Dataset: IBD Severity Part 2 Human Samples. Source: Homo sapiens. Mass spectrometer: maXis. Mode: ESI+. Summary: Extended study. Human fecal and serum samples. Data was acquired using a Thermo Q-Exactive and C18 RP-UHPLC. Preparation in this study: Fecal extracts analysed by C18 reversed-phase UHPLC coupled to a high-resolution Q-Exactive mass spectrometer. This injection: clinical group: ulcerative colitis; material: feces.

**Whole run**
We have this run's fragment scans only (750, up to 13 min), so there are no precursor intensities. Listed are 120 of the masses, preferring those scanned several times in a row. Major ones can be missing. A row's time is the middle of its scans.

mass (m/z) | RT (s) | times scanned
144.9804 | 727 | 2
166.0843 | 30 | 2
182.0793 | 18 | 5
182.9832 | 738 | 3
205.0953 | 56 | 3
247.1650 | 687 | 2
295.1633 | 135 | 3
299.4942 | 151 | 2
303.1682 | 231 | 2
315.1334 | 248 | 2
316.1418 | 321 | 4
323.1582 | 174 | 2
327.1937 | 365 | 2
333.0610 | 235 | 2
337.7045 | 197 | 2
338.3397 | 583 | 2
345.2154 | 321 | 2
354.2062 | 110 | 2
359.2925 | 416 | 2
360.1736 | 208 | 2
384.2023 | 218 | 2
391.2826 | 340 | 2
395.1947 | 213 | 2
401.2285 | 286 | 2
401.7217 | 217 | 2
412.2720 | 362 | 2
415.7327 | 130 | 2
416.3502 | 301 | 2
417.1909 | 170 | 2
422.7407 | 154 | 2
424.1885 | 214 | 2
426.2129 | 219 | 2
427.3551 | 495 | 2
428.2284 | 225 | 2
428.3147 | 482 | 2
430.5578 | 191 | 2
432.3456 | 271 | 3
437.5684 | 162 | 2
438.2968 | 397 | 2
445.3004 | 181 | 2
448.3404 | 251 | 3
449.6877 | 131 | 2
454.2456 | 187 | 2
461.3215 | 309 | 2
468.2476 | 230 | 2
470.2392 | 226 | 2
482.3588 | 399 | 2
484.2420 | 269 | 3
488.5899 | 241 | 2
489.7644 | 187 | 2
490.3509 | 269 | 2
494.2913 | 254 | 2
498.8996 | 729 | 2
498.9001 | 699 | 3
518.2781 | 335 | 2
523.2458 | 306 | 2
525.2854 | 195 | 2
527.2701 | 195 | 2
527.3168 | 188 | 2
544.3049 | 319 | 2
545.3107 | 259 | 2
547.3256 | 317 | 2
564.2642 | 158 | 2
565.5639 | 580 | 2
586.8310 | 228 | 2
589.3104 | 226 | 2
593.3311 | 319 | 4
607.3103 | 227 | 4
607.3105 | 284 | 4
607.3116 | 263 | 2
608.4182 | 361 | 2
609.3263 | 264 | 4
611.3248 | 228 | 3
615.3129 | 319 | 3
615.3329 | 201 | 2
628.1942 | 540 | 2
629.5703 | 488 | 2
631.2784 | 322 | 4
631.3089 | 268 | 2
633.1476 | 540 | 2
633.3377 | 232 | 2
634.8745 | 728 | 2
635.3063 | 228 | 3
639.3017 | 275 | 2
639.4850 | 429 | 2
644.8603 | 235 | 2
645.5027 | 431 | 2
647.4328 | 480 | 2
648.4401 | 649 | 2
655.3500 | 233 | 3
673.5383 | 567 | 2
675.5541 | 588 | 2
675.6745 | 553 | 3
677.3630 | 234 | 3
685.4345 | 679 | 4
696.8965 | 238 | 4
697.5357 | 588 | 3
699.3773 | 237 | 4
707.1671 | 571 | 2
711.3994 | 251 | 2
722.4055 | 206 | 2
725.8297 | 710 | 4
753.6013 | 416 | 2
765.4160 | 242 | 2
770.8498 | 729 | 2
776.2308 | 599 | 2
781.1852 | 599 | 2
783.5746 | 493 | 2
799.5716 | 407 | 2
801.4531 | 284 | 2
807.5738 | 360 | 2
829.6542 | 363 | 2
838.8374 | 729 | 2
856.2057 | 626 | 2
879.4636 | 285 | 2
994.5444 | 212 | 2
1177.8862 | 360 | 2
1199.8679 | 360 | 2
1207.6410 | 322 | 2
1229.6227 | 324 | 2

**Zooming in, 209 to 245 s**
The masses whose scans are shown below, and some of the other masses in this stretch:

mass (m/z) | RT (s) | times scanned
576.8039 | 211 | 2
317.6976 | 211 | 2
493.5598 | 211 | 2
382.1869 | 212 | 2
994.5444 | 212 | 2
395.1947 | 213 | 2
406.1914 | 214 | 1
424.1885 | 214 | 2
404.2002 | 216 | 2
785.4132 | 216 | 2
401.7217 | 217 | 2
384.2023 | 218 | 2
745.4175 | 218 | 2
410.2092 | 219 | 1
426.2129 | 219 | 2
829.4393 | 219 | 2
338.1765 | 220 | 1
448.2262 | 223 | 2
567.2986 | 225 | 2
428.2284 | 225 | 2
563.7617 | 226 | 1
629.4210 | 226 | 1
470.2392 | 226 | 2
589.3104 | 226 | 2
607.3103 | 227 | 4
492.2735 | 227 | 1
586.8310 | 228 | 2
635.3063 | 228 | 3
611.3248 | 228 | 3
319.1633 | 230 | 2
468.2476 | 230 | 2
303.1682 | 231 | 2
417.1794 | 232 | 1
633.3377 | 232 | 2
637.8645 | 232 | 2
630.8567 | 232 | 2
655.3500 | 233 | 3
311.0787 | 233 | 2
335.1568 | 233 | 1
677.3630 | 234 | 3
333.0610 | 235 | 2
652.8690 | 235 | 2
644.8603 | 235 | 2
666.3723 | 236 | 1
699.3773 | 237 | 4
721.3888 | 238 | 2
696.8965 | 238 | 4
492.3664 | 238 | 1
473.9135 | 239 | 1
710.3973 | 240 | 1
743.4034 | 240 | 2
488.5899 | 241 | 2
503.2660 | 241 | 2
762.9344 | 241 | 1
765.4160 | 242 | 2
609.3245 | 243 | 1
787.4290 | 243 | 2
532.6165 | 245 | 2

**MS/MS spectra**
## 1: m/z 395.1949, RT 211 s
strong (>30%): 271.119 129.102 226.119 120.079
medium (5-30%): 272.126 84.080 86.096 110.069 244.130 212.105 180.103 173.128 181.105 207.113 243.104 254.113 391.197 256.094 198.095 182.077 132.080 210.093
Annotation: Tentative composition C23H27N2O4+. A better scan would help confirm this.
Peak assignments:
84.080 C5H10N+
86.096 C5H12N+
129.102 C6H13N2O+
132.080 C9H10N+
173.128 C8H17N2O2+
212.105 C14H14NO+
226.119 C12H18O4+•
244.130 C15H18NO2+
256.094 C15H14NO3+
271.119 C16H17NO3+•

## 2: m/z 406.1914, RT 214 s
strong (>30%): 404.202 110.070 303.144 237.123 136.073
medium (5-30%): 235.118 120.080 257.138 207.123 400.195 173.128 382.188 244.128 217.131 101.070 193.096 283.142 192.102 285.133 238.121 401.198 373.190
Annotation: Small ions: 120.080 C8H10N+, 110.070 C5H8N3+, 101.070 C4H9N2O+. Commonly read as 120.080 (phenylalanine immonium), 110.070 (histidine immonium), though other structures fit.

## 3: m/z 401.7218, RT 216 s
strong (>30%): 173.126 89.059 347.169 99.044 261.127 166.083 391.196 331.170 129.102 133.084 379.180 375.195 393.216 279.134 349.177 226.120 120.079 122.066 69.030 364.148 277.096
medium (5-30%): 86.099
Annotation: Small ions: 129.102 C6H13N2O+, 99.044 C5H7O2+, 89.059 C4H9O2+. Commonly read as 89.059 (polyethylene glycol unit), though other structures fit.

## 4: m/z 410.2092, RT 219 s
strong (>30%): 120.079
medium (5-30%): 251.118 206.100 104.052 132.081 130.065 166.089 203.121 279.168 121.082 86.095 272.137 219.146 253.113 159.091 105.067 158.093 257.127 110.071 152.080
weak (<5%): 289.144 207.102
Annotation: Tentatively Met-Phe-Leu, CSCCC(N)C(=O)NC(Cc1ccccc1)C(=O)NC(CC(C)C)C(=O)O or a related isomer (C20H31N3O4S, [M+H]+). Class: Polypeptides.
Peak assignments:
86.095 C5H12N+
104.052 C4H10NS+
110.071 C5H8N3+
120.079 C8H10N+
130.065 C9H8N+
152.080 C7H10N3O+
159.091 C10H11N2+
166.089 C6H16NO2S+
203.121 C9H19N2OS+
219.146 C13H19N2O+
251.118 C13H19N2OS+
257.127 C15H17N2O2+
272.137 C15H18N3O2+
279.168 C15H23N2O3+
289.144 C14H25O4S+

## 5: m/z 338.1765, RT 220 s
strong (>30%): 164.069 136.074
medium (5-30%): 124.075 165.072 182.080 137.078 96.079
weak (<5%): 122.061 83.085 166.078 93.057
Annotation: Candidate ion formulas, none certain: C18H28NO3S+ 0.67. If right, neutral C18H27NO3S, [M+H]+. Under C18H28NO3S+: assigned ions: 182.080 C9H12NO3+, 164.069 C9H10NO2+, 136.074 C8H10NO+, 124.075 C7H10NO+, 96.079 C6H10N+.

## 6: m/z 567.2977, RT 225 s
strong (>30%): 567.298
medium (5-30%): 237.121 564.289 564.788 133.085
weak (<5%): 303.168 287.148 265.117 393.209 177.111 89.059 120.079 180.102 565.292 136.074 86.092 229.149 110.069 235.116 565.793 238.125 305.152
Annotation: Small ions: 133.085 C6H13O3+, 120.079 C8H10N+, 89.059 C4H9O2+. Commonly read as 133.085 (polyethylene glycol unit), 120.079 (phenylalanine immonium), 89.059 (polyethylene glycol unit), though other structures fit.

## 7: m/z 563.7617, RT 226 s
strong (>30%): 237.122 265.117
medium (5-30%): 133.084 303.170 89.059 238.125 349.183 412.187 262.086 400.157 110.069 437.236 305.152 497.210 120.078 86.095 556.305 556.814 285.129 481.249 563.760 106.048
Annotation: Small ions: 106.048 C3H8NO3+, 89.059 C4H9O2+, 86.095 C5H12N+. Commonly read as 89.059 (polyethylene glycol unit), though other structures fit.

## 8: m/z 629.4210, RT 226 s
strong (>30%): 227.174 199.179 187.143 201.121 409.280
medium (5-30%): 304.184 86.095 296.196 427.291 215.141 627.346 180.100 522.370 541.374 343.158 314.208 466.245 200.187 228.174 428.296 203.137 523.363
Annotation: C30H57N6O8+; most likely C30H56N6O8 as [M+H]+. No structure assigned. A better scan would help confirm this.
Peak assignments:
86.095 C5H12N+
180.100 C10H14NO2+
187.143 C9H19N2O2+
199.179 C11H23N2O+
201.121 C9H17N2O3+
203.137 C9H19N2O3+
215.141 C15H19O+
227.174 C12H23N2O2+
304.184 C13H26N3O5+
314.208 C20H28NO2+
343.158 C14H23N4O6+
409.280 C21H37N4O4+
427.291 C23H41NO6+•
428.296 C23H42NO6+
522.370 C25H52N3O8+
523.363 C24H51N4O8+

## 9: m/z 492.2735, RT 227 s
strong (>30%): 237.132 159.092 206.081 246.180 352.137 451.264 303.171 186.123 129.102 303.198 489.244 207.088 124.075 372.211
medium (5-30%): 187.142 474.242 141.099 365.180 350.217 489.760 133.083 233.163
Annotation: Small ions: 129.102 C6H13N2O+, 124.075 C7H10NO+.

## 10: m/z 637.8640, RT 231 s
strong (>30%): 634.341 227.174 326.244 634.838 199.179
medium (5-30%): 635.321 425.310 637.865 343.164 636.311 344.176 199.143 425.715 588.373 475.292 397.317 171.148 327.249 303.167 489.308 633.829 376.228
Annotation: Small ions: 171.148 C9H19N2O+.

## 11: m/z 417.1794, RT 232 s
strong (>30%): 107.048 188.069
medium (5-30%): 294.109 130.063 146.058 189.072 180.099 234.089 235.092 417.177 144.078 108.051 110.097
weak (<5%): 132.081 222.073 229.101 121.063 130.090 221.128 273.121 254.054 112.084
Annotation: C25H25N2O4+; most likely C25H24N2O4 as [M+H]+. No structure assigned.
Peak assignments:
107.048 C7H7O+
121.063 C8H9O+
130.063 C9H8N+
146.058 C9H8NO+
180.099 C10H14NO2+
188.069 C11H10NO2+
221.128 C12H17N2O2+
222.073 C11H12NO4+
234.089 C16H12NO+
294.109 C18H16NO3+
417.177 precursor

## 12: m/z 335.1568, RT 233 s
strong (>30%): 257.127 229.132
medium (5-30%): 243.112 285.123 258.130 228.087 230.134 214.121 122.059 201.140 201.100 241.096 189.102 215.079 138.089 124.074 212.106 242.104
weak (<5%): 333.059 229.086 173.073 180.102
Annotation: C17H23N2O5+; most likely C17H22N2O5 as [M+H]+. No structure assigned.
Peak assignments:
122.059 C7H8NO+
124.074 C7H10NO+
138.089 C8H12NO+
201.100 C12H13N2O+
212.106 C14H14NO+
214.121 C14H16NO+
215.079 C12H11N2O2+
228.087 C13H12N2O2+•
229.132 C14H17N2O+
241.096 C14H13N2O2+
243.112 C14H15N2O2+
257.127 C15H17N2O2+

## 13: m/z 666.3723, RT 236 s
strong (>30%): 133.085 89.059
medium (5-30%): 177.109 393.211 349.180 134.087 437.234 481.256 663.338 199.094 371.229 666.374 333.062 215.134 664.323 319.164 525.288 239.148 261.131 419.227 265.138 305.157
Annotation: Small ions: 89.059 C4H9O2+. Commonly read as 89.059 (polyethylene glycol unit), though other structures fit.

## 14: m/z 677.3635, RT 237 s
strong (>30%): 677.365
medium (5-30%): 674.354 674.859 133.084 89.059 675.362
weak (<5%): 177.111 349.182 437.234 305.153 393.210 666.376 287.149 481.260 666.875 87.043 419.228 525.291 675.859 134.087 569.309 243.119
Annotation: Small ions: 89.059 C4H9O2+, 87.043 C4H7O2+. Commonly read as 89.059 (polyethylene glycol unit), though other structures fit.

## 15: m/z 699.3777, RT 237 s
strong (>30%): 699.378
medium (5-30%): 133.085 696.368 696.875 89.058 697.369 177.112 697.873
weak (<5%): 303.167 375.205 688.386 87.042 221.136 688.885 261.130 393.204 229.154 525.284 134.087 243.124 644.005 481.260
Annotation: Small ions: 89.058 C4H9O2+, 87.042 C4H7O2+. Commonly read as 89.058 (polyethylene glycol unit), though other structures fit.

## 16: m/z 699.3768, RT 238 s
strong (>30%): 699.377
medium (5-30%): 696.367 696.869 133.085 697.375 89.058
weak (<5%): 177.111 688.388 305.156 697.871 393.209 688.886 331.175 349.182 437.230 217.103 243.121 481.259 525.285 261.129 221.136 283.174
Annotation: Small ions: 89.058 C4H9O2+. Commonly read as 89.058 (polyethylene glycol unit), though other structures fit.

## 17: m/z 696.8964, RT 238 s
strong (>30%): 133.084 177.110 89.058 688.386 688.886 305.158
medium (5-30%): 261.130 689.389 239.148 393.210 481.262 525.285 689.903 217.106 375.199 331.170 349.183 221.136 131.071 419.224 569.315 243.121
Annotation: Small ions: 89.058 C4H9O2+. Commonly read as 89.058 (polyethylene glycol unit), though other structures fit.

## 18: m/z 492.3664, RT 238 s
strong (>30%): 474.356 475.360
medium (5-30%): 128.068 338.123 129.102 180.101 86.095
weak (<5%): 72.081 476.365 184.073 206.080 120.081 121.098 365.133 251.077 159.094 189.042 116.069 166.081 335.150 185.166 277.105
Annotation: Tentative composition C29H50NO5+.
Peak assignments:
72.081 C4H10N+
86.095 C5H12N+
128.068 C6H10NO2+
180.101 C10H14NO2+
474.356 C29H48NO4+

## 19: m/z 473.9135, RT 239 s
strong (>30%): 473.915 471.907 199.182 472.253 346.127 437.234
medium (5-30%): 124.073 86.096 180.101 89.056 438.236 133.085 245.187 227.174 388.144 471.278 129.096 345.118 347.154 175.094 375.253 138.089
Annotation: Small ions: 133.085 C6H13O3+, 86.096 C5H12N+. Commonly read as 133.085 (polyethylene glycol unit), 86.096 (leucine or isoleucine immonium), though other structures fit.

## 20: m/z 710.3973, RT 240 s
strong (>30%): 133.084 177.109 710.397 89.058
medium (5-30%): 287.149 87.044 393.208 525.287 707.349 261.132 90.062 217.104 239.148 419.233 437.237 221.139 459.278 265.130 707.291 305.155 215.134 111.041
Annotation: Small ions: 89.058 C4H9O2+, 87.044 C4H7O2+. Commonly read as 89.058 (polyethylene glycol unit), though other structures fit.

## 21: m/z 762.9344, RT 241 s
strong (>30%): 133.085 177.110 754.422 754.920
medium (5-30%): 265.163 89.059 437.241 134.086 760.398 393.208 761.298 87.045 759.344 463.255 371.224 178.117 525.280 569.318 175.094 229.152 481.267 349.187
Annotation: Small ions: 133.085 C6H13O3+, 89.059 C4H9O2+. Commonly read as 133.085 (polyethylene glycol unit), 89.059 (polyethylene glycol unit), though other structures fit.

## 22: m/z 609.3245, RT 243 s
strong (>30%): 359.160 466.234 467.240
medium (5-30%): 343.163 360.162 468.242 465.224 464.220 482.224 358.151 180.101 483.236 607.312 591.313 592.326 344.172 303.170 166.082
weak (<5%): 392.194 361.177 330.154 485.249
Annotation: C33H45N4O7+; most likely C33H44N4O7 as [M+H]+. No structure assigned.
Peak assignments:
180.101 C10H14NO2+
343.163 C19H23N2O4+
344.172 C22H22N3O+
358.151 C22H20N3O2+
359.160 C24H23O3+
361.177 C24H25O3+
392.194 C23H26N3O3+
464.220 C31H30NO3+
465.224 C28H33O6+
466.234 C31H32NO3+
467.240 C28H35O6+
468.242 C26H34N3O5+
482.224 C26H32N3O6+
485.249 C28H37O7+
591.313 C33H43N4O6+

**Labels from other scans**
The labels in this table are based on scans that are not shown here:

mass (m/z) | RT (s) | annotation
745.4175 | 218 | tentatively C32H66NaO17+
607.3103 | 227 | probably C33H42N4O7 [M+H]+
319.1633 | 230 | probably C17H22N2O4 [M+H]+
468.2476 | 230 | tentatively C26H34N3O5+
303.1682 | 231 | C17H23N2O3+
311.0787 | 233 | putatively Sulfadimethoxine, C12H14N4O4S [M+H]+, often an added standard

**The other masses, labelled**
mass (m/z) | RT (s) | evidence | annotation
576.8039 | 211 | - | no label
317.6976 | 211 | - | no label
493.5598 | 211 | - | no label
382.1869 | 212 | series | likely a PEG-type polymer or detergent, one of a series with steps of C2H4O
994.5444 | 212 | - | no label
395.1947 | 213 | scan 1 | tentatively C23H27N2O4+
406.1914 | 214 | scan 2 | no label
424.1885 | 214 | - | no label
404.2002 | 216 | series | likely a PEG-type polymer or detergent, one of a series with steps of C2H4O
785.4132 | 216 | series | likely a PEG-type polymer or detergent, one of a series with steps of C2H4O
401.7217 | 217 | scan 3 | no label
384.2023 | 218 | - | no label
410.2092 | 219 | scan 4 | tentatively Met-Phe-Leu or an isomer, C20H31N3O4S [M+H]+
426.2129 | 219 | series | likely a PEG-type polymer or detergent, one of a series with steps of C2H4O
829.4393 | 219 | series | likely a PEG-type polymer or detergent, one of a series with steps of C2H4O
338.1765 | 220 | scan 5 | no label
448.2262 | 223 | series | likely a PEG-type polymer or detergent, one of a series with steps of C2H4O
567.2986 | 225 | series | likely a PEG-type polymer or detergent, one of a series with steps of C2H4O
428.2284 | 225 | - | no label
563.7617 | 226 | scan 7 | no label
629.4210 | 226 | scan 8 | probably C30H56N6O8 [M+H]+
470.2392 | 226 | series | likely a PEG-type polymer or detergent, one of a series with steps of C2H4O
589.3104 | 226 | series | likely a PEG-type polymer or detergent, one of a series with steps of C2H4O
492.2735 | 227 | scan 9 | no label
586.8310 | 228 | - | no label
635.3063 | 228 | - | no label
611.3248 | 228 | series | likely a PEG-type polymer or detergent, one of a series with steps of C2H4O
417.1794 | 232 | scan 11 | probably C25H24N2O4 [M+H]+
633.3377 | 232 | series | likely a PEG-type polymer or detergent, one of a series with steps of C2H4O
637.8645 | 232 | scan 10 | no label
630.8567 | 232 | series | likely a PEG-type polymer or detergent, one of a series with steps of C2H4O
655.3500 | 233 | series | likely a PEG-type polymer or detergent, one of a series with steps of C2H4O
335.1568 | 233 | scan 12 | probably C17H22N2O5 [M+H]+
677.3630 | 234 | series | likely a PEG-type polymer or detergent, one of a series with steps of C2H4O
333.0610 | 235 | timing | probably [M+Na]+ of the molecule that gives 311.0787 (putatively Sulfadimethoxine), often an added standard
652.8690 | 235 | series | likely a PEG-type polymer or detergent, one of a series with steps of C2H4O
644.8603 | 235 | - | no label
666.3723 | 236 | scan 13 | no label
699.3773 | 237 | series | likely a PEG-type polymer or detergent, one of a series with steps of C2H4O
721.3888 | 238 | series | likely a PEG-type polymer or detergent, one of a series with steps of C2H4O
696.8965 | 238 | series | likely a PEG-type polymer or detergent, one of a series with steps of C2H4O
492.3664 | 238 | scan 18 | tentatively C29H50NO5+
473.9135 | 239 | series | likely a PEG-type polymer or detergent, one of a series with steps of C2H4O
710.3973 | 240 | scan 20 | no label
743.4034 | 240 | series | likely a PEG-type polymer or detergent, one of a series with steps of C2H4O
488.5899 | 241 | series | likely a PEG-type polymer or detergent, one of a series with steps of C2H4O
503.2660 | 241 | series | likely a PEG-type polymer or detergent, one of a series with steps of C2H4O
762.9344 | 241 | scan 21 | no label
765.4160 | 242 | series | likely a PEG-type polymer or detergent, one of a series with steps of C2H4O
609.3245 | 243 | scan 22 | probably C33H44N4O7 [M+H]+
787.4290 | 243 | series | likely a PEG-type polymer or detergent, one of a series with steps of C2H4O
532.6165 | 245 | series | likely a PEG-type polymer or detergent, one of a series with steps of C2H4O

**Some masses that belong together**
- At 233 s, 2 masses probably come from one molecule, putatively Sulfadimethoxine (C12H14N4O4S), often an added standard: 311.0787 [M+H]+ and 333.0610 [M+Na]+.